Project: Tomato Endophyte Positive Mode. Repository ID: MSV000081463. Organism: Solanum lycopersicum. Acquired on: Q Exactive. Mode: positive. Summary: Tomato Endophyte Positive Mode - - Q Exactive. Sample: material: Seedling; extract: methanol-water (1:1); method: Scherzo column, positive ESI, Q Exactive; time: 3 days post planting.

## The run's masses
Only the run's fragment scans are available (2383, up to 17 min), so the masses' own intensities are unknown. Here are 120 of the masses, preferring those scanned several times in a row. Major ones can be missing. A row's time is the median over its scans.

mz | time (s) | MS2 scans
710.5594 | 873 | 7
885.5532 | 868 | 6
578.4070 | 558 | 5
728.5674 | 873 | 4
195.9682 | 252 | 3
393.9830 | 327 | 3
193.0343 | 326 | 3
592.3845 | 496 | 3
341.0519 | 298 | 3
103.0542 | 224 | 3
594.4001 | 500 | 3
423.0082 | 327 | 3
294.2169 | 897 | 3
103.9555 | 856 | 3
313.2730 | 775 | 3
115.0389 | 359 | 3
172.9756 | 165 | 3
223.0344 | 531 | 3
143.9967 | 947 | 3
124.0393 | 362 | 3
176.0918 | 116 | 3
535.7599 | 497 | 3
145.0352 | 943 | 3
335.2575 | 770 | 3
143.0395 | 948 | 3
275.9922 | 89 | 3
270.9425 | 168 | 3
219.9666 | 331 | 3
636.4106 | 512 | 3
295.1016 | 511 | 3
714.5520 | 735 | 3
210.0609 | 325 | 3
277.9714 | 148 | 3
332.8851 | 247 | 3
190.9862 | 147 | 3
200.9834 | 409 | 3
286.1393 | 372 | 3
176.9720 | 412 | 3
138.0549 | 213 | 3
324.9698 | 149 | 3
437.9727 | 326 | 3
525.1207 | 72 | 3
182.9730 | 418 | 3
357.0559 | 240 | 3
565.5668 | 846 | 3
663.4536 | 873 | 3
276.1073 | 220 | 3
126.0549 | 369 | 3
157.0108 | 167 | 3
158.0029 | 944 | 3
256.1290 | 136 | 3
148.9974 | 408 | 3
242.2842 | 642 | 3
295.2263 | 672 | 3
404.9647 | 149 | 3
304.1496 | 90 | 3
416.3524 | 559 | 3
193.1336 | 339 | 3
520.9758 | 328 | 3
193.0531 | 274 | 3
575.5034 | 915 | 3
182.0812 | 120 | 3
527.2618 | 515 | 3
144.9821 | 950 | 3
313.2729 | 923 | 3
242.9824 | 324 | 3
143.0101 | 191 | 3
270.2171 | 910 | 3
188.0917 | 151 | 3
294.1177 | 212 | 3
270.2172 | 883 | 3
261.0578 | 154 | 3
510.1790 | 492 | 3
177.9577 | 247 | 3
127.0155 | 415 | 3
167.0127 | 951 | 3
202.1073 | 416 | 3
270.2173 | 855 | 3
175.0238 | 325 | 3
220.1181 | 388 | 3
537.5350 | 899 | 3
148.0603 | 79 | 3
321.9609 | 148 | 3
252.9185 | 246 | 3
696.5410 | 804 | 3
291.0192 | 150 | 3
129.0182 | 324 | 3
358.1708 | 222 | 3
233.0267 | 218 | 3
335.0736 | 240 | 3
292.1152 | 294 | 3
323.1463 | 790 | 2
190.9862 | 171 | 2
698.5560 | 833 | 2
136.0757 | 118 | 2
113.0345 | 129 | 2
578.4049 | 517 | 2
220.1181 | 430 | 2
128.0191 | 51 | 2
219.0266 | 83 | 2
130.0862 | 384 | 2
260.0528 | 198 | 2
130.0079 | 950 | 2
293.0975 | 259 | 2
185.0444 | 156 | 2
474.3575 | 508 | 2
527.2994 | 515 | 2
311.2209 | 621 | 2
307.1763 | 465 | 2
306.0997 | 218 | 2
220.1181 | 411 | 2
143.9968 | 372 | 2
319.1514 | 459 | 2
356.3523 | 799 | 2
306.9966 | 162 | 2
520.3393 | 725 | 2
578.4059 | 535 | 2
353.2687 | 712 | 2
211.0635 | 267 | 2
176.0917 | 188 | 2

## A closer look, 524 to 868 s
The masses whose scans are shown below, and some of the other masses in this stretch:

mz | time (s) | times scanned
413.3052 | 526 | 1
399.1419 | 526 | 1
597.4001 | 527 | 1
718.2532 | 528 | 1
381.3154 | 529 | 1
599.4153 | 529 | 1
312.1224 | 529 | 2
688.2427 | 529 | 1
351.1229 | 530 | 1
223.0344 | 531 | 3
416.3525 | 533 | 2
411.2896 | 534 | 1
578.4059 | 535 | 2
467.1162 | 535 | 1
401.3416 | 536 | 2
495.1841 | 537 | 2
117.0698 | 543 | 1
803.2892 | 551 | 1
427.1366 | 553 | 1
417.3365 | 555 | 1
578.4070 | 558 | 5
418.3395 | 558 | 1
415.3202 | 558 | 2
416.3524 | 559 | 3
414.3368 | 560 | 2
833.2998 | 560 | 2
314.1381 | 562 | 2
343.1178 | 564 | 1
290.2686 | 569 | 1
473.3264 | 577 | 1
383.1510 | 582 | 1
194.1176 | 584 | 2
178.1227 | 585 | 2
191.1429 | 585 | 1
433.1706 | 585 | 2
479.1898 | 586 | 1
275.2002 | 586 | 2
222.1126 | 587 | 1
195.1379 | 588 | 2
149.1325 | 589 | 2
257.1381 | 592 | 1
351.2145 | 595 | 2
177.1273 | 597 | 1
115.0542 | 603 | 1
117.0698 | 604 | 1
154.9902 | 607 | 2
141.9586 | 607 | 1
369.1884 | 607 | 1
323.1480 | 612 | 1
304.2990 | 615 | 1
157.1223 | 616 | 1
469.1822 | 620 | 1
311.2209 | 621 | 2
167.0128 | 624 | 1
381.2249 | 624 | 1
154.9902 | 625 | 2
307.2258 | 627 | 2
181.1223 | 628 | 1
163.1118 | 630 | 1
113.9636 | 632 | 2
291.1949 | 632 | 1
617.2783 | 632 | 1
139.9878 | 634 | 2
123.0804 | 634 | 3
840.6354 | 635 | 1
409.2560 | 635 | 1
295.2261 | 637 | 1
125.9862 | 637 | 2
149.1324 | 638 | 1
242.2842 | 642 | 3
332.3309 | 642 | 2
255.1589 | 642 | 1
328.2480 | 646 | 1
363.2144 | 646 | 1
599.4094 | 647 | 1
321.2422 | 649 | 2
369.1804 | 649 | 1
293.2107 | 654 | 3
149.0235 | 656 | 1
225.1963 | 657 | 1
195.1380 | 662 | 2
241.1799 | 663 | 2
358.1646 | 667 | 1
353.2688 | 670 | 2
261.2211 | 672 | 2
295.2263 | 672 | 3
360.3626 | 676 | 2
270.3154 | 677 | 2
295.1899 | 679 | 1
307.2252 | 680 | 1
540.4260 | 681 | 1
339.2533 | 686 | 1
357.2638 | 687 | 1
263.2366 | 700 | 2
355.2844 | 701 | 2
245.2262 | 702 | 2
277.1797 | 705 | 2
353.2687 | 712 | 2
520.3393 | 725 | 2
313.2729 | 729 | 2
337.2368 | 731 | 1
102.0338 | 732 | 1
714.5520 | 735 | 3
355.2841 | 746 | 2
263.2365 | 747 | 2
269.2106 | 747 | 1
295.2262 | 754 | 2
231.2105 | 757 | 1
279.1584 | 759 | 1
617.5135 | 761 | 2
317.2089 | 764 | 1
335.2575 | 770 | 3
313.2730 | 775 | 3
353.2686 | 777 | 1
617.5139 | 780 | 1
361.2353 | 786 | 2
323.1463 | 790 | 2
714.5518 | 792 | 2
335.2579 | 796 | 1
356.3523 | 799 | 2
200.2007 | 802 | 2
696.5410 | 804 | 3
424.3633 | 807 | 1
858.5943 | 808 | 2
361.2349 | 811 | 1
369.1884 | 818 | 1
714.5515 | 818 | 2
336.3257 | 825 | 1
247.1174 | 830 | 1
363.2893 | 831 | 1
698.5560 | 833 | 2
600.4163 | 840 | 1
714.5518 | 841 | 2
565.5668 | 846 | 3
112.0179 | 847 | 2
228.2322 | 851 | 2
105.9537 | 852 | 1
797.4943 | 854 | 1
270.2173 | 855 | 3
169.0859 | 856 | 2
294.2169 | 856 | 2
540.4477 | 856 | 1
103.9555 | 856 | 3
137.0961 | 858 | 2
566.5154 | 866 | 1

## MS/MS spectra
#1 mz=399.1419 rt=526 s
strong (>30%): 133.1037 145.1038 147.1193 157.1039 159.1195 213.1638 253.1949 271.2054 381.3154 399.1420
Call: Ion formula probably C20H24NaO7+. Much of the strong signal is not assigned to this ion.

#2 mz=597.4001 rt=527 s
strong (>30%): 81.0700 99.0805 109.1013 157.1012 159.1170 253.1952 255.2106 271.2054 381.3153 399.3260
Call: Ion C33H57O9+, likely [M+H]+ of C33H56O9; structure open. Estimated probability 0.88.

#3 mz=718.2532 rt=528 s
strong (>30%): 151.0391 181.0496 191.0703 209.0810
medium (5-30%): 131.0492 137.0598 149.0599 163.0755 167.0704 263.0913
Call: Candidate ion formulas, none certain: C29H45NNaO18+ 0.46; C31H44NO18+ 0.22. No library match.

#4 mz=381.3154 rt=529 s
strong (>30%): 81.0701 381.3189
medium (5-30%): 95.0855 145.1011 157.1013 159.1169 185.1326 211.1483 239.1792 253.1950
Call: Small ions: 159.1169 C12H15+, 157.1013 C12H13+, 145.1011 C11H13+, 95.0855 C7H11+, 81.0701 C6H9+. No confident formula. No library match.

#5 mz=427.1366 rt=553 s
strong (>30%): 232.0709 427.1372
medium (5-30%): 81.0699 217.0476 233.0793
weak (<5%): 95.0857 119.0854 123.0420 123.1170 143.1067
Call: Ion formula probably C21H24NaO8+. Estimated probability 0.65.
Structure candidates for C21H24O8 [M+Na]+, most likely first: 0.09 Nitidanin, COc1cc(C2Oc3cc(C=CCO)cc(OC)c3OC2CO)cc(OC)c1O; 0.09 COc1cc(C(=O)C(CO)Oc2c(OC)cc(C=CCO)cc2OC)ccc1O; 0.82 not listed

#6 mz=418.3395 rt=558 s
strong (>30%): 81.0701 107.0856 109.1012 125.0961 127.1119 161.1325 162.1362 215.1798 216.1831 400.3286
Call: Mass differences fit H2O to 400.3286. The ion is C27H45O3+. The selected precursor is its M+1 isotope peak. Estimated probability 0.95.

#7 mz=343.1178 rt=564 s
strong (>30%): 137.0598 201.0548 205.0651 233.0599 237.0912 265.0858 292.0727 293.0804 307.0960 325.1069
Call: Mass differences fit H2O to 325.1069, 2 H2O to 307.0960. [M+H]+ of C19H18O6; a weak lead is Decarboxylated 8,5'-diferulic acid, COc1cc(C=Cc2cc(C=CC(=O)O)cc(OC)c2O)ccc1O or something close to it. Estimated probability 0.55.

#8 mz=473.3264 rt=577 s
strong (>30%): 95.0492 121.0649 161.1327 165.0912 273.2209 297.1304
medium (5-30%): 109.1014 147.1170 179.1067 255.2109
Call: Ion C29H45O5+, likely [M+H]+ of C29H44O5; structure open. Estimated probability 0.81.
Structure candidates for C29H44O5 [M+H]+, most likely first: 0.06 CC(=O)OC1CCC2(C)C(CCC3C2CCC2(C)C3CC3OC4(OCC(C)CC4=O)C(C)C32)C1; 0.03 CC(=O)OC1CCC2(C)C(CCC3C2CCC2(C)C3CC3OC4(CC(C)CO4)C(=O)C(C)C32)C1; 0.03 C=C1COC2(OC3CC4C5CCC6CC(O)CCC6(C)C5CCC4(C)C3C2C)C(OC(C)=O)C1 (in silico); 0.88 not listed

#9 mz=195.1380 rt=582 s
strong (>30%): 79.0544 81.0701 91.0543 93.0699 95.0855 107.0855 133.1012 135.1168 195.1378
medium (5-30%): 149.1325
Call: The ion is C12H19O2+. Estimated probability 1.00.

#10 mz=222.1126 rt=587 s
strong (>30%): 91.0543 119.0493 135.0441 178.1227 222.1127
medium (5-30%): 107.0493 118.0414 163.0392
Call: The ion is C12H16NO3+. Estimated probability 1.00.

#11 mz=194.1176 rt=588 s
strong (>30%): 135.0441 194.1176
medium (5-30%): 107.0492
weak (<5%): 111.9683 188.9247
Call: The ion is C11H16NO2+. Estimated probability 0.99.

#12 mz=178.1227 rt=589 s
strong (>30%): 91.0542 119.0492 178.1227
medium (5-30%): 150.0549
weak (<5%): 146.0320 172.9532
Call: The ion is C11H16NO+. Estimated probability 1.00.
Structure candidates for C11H16NO [M]+, most likely first: 0.12 [(E)-2-(4-hydroxyphenyl)ethenyl]-trimethylazanium, C[N+](C)(C)C=Cc1ccc(O)cc1; 0.10 trimethyl(phenacyl)azanium, C[N+](C)(C)CC(=O)c1ccccc1; 0.06 trimethyl-(4-methylbenzoyl)azanium, Cc1ccc(C(=O)[N+](C)(C)C)cc1; 0.05 (2-formylphenyl)methyl-trimethylazanium, C[N+](C)(C)Cc1ccccc1C=O; 0.67 not listed

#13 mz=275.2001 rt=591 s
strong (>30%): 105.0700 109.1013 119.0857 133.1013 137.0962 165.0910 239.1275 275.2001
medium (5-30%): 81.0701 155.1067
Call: The ion is C18H27O2+. Estimated probability 1.00.

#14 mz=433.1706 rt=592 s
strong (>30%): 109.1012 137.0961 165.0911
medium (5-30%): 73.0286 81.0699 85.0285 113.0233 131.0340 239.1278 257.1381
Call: Ion formula probably C19H29O11+. Estimated probability 0.56.

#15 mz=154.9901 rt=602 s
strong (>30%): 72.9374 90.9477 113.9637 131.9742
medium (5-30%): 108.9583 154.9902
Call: Likely inorganic or metal-containing ion. Estimated probability 0.80.

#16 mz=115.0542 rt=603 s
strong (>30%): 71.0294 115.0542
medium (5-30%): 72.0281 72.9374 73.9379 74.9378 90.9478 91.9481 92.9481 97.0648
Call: The ion is C9H7+. May be an in-source fragment.

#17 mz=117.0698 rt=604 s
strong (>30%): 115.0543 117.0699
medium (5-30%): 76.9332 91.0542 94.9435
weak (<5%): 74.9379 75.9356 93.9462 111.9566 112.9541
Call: The ion is C9H9+.

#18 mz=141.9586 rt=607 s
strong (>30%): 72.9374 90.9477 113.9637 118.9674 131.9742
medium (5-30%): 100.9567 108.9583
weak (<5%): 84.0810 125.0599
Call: Likely inorganic or metal-containing ion. Estimated probability 0.80.

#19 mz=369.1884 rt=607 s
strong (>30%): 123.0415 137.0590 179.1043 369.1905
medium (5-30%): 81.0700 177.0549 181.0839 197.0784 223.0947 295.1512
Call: Ion formula probably C17H30NaO7+. This ion alone may not settle the call. Estimated probability 0.60.

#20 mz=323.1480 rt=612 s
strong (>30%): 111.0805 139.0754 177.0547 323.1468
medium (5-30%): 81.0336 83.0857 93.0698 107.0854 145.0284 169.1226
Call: Ion formula probably C15H24NaO6+. This scan alone may not settle the call. Estimated probability 0.75.

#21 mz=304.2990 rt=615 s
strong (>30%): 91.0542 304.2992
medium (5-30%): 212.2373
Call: Benzododecinium, CCCCCCCCCCCC[N+](C)(C)Cc1ccccc1 or a close isomer (C21H38N, [M]+). Estimated probability 0.97.

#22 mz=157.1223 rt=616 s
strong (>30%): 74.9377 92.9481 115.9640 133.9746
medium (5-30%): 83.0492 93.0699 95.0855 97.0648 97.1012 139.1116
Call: Mass differences fit H2O to 139.1116, C2H4O2 to 97.1012. The ion is C9H17O2+. This scan alone may not settle the call. Much of the strong signal is not assigned to this ion.

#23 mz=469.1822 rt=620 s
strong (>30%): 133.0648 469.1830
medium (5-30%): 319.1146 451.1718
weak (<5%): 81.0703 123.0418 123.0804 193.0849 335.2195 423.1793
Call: Mass differences fit H2O to 451.1718. Ion formula probably C24H30NaO8+. This scan alone may not settle the call. Estimated probability 0.74.

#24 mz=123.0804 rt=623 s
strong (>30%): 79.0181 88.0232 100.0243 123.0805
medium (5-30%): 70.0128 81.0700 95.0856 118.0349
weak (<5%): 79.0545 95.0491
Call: Mass differences fit C2H2O to 81.0700. Ion C8H11O+, likely [M+H]+ of C8H10O; structure open.

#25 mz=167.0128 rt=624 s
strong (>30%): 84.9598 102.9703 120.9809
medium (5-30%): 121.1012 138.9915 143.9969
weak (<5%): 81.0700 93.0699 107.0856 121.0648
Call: Likely inorganic or metal-containing ion. Estimated probability 0.80.

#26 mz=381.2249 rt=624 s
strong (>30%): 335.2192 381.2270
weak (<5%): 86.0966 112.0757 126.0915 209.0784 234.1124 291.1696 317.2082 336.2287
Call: Mass differences fit CH2O2 to 335.2192. Ion formula probably C19H34NaO6+. This ion alone may not settle the call. Estimated probability 0.64.

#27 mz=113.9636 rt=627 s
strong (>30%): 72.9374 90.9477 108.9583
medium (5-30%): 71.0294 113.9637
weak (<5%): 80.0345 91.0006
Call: Reads as iron adduct ion (FeC2H4NO+). Estimated probability 0.97.

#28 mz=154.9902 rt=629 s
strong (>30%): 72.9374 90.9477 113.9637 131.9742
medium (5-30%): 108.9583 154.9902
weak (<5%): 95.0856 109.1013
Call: Likely inorganic or metal-containing ion. Estimated probability 0.80.

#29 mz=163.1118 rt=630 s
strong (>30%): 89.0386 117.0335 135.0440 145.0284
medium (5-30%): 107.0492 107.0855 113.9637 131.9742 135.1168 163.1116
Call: Mass differences fit CO to 135.1168, C4H8 to 107.0492. The ion is C11H15O+. May be an in-source fragment.

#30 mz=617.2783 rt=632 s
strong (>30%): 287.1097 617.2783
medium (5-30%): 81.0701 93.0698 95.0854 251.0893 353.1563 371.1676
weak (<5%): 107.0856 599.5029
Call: Ion formula probably C27H46NaO14+. This ion alone may not settle the call. Estimated probability 0.70.

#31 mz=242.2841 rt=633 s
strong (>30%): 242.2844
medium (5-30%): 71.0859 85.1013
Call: The ion is C16H36N+. Estimated probability 1.00.

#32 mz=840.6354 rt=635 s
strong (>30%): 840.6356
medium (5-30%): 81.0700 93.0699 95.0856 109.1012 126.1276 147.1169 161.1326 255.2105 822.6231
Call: Mass differences fit H2O to 822.6231. Small ions: 161.1326 C12H17+, 147.1169 C11H15+, 126.1276 C8H16N+, 95.0856 C7H11+, 81.0700 C6H9+. No confident formula. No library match.

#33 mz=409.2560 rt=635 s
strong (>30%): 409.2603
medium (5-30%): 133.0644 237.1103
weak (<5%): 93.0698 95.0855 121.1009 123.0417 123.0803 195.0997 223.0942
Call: Small ions: 121.1009 C9H13+, 95.0855 C7H11+, 93.0698 C7H9+. Candidate ion formulas, none certain: C21H36F3O4+ 0.25. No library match.

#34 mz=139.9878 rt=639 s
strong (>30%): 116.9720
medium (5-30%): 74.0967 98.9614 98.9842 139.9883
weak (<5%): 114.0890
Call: Likely inorganic or metal-containing ion. Estimated probability 0.80.

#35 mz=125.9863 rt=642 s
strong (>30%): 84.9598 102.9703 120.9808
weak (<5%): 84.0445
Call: Reads as calcium adduct ion (CaC3H4NO2+). Estimated probability 0.65.

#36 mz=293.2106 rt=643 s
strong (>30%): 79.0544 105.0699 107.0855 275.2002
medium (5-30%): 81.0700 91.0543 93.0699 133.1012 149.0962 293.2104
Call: Mass differences fit H2O to 275.2002. Likely the lipid FA 18:4;O (C18H28O3, [M+H]+). Estimated probability 0.82.

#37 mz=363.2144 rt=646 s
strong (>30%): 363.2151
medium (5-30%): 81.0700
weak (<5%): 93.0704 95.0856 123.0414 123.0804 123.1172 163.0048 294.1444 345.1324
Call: Ion formula probably C19H32NaO5+. This ion alone may not settle the call. Estimated probability 0.82.

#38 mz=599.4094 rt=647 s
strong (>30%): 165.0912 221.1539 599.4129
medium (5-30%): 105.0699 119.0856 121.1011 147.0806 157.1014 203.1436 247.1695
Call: Ion formula probably C40H55O4+. Estimated probability 0.81.

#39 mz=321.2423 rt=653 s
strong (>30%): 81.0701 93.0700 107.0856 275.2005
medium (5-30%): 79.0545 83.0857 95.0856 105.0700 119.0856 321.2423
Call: Mass differences fit C2H6O to 275.2005. A weak lead: FA 18:4;O ethyl ester, C20H32O3, [M+H]+. Estimated probability 0.69.

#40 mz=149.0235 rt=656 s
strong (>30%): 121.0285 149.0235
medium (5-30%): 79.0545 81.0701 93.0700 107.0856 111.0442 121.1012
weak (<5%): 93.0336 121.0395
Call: Mass differences fit CO to 121.0285. The ion is C8H5O3+.

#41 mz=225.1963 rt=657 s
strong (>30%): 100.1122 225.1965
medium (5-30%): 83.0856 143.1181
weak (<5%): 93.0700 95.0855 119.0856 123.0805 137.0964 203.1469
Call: [M+H]+ of C13H24N2O; best candidate, uncertain: Dicyclohexylurea, O=C(NC1CCCCC1)NC1CCCCC1. Estimated probability 0.69.
Structure candidates for C13H24N2O [M+H]+, most likely first: 0.69 Dicyclohexylurea, O=C(NC1CCCCC1)NC1CCCCC1; 0.31 not listed

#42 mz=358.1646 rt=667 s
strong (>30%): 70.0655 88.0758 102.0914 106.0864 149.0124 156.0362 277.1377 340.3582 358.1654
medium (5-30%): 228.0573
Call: Small ions: 106.0864 C4H12NO2+, 102.0914 C5H12NO+, 88.0758 C4H10NO+, 70.0655 C4H8N+. No confident formula. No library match.

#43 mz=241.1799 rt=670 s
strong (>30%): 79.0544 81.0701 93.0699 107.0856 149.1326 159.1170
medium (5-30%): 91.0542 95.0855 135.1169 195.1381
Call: Mass differences fit C2H6O to 195.1381. A weak lead: FA 12:2;O ethyl ester, C14H24O3, [M+H]+. Estimated probability 0.58.

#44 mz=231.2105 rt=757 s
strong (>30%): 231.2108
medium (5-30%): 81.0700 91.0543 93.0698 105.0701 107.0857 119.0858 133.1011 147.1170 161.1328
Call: Small ions: 133.1011 C10H13+, 107.0857 C8H11+, 93.0698 C7H9+, 91.0543 C7H7+, 81.0700 C6H9+. No confident formula. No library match.

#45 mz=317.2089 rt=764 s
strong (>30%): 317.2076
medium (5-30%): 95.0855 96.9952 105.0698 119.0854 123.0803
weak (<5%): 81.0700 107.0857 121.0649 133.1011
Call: Small ions: 119.0854 C9H11+, 107.0857 C8H11+, 105.0698 C8H9+, 95.0855 C7H11+, 81.0700 C6H9+. No confident formula. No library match.

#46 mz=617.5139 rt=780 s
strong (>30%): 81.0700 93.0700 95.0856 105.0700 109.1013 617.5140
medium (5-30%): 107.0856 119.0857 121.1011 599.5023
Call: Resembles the [M+H]+ spectrum of DG 36:6 (m/z 613.4827); the precursor differs by +H4. Likely C39H68O5, observed as [M+H]+. Most simply four more hydrogens, position undetermined. Treat the relationship as a lead only.

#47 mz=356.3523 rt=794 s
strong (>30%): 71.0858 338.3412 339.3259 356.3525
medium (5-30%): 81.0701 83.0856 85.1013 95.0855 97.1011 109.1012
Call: [M+H]+ of C22H45NO2. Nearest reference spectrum Arachidoyl Ethanolamide, CCCCCCCCCCCCCCCCCCCC(=O)NCCO; the fit is partial, so an isomer is as likely. The spectrum does not place double bonds or branches.

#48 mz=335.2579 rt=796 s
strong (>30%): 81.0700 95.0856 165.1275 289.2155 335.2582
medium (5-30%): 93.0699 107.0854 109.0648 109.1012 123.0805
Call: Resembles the [M+H]+ spectrum of FA 18:3 ethyl ester (m/z 307.2632); the precursor differs by +CO. So [M+H]+ of C21H34O3. The formula is firmer than the structure.

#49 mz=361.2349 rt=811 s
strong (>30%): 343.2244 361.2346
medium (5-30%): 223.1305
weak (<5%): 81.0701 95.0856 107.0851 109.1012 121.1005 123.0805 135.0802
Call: Ion C20H34NaO4+, likely [M+Na]+ of C20H34O4; structure open. Estimated probability 0.96.

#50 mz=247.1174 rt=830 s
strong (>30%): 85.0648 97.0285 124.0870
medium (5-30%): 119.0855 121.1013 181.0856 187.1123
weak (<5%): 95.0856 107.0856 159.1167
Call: Mass differences fit C6H10O5 to 85.0648. The ion is C11H19O6+. This scan alone may not settle the call. Estimated probability 0.97.

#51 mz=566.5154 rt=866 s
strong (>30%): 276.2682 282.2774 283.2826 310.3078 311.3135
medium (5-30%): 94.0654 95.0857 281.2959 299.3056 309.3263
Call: Small ions: 95.0857 C7H11+, 94.0654 C6H8N+. No confident formula. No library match.

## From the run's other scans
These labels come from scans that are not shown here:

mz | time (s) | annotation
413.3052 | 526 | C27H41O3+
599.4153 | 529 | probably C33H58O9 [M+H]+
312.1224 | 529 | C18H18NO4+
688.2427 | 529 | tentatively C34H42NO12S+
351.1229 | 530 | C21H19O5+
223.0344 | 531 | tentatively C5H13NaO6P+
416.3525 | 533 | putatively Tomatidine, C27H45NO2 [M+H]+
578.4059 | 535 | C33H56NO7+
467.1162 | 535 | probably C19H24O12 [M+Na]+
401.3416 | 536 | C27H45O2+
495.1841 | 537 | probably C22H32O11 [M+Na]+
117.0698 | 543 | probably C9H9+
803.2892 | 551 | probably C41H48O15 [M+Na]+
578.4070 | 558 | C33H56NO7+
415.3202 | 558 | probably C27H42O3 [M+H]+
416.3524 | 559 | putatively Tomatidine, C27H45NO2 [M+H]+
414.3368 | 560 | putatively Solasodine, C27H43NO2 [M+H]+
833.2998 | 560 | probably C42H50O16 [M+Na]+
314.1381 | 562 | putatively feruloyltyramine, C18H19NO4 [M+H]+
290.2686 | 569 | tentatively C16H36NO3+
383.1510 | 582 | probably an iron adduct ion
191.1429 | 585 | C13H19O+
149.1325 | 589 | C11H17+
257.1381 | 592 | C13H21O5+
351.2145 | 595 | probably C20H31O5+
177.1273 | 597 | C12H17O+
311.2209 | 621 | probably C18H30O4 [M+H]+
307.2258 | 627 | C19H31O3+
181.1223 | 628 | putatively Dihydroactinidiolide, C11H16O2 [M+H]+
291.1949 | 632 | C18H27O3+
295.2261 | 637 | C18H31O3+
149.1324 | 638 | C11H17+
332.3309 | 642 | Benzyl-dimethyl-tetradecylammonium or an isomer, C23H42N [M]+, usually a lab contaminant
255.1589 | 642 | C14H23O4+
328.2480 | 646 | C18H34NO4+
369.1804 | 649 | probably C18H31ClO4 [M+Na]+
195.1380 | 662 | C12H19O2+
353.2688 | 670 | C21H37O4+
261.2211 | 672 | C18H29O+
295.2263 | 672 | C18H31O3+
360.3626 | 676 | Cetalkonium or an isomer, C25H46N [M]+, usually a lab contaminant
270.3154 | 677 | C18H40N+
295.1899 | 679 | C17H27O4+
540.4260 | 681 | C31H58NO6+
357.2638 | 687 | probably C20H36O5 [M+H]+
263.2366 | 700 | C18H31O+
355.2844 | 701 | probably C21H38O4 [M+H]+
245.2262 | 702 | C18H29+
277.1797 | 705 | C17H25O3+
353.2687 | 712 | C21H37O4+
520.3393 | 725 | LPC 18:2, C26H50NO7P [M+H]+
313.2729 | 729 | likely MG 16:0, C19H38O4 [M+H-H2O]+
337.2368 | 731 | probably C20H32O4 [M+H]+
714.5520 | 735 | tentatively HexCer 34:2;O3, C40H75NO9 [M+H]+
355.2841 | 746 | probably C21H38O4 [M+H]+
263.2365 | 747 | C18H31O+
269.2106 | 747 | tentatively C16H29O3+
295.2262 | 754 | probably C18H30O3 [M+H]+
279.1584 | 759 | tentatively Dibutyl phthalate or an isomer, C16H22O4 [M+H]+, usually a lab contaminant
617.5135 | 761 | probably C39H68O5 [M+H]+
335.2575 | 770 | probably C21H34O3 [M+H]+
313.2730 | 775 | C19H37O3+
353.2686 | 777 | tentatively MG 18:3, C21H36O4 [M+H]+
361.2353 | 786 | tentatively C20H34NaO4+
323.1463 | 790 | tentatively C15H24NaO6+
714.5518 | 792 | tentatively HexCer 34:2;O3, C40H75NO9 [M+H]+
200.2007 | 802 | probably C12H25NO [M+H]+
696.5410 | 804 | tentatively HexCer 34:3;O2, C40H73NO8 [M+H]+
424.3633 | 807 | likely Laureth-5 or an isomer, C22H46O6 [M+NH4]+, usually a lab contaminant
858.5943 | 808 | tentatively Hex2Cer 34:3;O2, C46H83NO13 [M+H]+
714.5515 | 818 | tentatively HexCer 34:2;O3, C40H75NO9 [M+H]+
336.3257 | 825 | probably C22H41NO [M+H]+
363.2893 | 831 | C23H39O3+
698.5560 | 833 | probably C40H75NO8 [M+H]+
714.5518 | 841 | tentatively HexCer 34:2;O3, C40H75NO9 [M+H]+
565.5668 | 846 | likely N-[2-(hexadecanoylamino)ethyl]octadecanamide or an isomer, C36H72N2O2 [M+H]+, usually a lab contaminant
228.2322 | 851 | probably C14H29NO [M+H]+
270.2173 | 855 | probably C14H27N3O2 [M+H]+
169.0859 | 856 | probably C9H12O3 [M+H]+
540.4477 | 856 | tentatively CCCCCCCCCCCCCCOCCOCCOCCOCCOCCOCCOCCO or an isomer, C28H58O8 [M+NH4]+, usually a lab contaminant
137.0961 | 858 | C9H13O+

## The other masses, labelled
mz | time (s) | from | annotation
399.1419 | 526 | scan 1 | tentatively C20H24NaO7+ (the spectrum may be mixed)
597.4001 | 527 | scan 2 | probably C33H56O9 [M+H]+
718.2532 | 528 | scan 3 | not assigned
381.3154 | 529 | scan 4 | not assigned
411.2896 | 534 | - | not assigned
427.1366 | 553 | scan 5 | tentatively C21H24NaO8+
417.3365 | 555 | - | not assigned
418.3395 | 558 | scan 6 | perhaps an isotope peak of C27H45O3+
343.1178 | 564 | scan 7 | tentatively Decarboxylated 8,5'-diferulic acid or an isomer, C19H18O6 [M+H]+
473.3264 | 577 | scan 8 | probably C29H44O5 [M+H]+
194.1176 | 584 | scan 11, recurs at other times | C11H16NO2+ (perhaps background, or a peak's tail)
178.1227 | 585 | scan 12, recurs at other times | C11H16NO+ (perhaps background, or a peak's tail)
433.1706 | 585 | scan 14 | tentatively C19H29O11+
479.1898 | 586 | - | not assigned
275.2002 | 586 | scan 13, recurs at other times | C18H27O2+ (perhaps background, or a peak's tail)
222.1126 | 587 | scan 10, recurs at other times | C12H16NO3+ (perhaps background, or a peak's tail)
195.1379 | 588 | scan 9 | C12H19O2+
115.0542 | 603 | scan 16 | probably C9H7+
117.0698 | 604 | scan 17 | probably C9H9+
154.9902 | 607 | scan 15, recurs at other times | probably an inorganic or metal-containing ion (perhaps background, or a peak's tail)
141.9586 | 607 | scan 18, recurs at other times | probably an inorganic or metal-containing ion (perhaps background, or a peak's tail)
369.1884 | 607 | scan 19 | tentatively C17H30NaO7+
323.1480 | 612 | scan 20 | tentatively C15H24NaO6+
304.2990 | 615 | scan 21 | Benzododecinium or an isomer, C21H38N [M]+, usually a lab contaminant
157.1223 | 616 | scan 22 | probably C9H17O2+ (the spectrum may be mixed)
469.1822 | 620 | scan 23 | tentatively C24H30NaO8+
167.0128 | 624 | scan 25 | probably an inorganic or metal-containing ion
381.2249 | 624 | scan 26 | tentatively C19H34NaO6+
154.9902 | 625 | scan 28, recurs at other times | probably an inorganic or metal-containing ion (perhaps background, or a peak's tail)
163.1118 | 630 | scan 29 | probably C11H15O+
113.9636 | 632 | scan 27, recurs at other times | probably an iron adduct ion (perhaps background, or a peak's tail)
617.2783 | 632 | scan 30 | tentatively C27H46NaO14+
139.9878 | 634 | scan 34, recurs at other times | probably an inorganic or metal-containing ion (perhaps background, or a peak's tail)
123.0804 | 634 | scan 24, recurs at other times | probably C8H10O [M+H]+ (perhaps background, or a peak's tail)
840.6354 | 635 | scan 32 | not assigned
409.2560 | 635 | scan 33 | not assigned
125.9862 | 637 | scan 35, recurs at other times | probably a calcium adduct ion (perhaps background, or a peak's tail)
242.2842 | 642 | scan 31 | C16H36N+
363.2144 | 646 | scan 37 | tentatively C19H32NaO5+
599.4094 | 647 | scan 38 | tentatively C40H55O4+
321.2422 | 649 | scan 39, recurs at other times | tentatively FA 18:4;O ethyl ester, C20H32O3 [M+H]+ (perhaps background, or a peak's tail)
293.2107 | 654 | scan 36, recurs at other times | likely FA 18:4;O, C18H28O3 [M+H]+ (perhaps background, or a peak's tail)
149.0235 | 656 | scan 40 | probably C8H5O3+
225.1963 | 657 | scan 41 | tentatively Dicyclohexylurea, C13H24N2O [M+H]+, usually a lab contaminant
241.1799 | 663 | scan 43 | tentatively FA 12:2;O ethyl ester, C14H24O3 [M+H]+
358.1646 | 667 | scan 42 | not assigned
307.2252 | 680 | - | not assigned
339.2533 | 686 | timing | probably [M+H-H2O]+ of the molecule that gives 357.2638 (C20H36O5)
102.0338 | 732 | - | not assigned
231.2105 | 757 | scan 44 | not assigned
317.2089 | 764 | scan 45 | not assigned
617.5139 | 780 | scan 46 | probably C39H68O5 [M+H]+
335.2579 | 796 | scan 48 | probably C21H34O3 [M+H]+
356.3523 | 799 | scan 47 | tentatively Arachidoyl Ethanolamide or an isomer, C22H45NO2 [M+H]+
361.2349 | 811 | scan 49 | probably C20H34O4 [M+Na]+
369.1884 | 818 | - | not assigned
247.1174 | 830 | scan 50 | probably C11H19O6+
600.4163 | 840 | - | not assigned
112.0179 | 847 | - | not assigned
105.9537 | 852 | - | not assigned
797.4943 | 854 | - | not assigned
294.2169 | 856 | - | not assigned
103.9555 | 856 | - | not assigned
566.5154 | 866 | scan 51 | not assigned

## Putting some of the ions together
- At 687 s, 2 masses probably come from one molecule, C20H36O5: 357.2638 [M+H]+ and 339.2533 [M+H-H2O]+.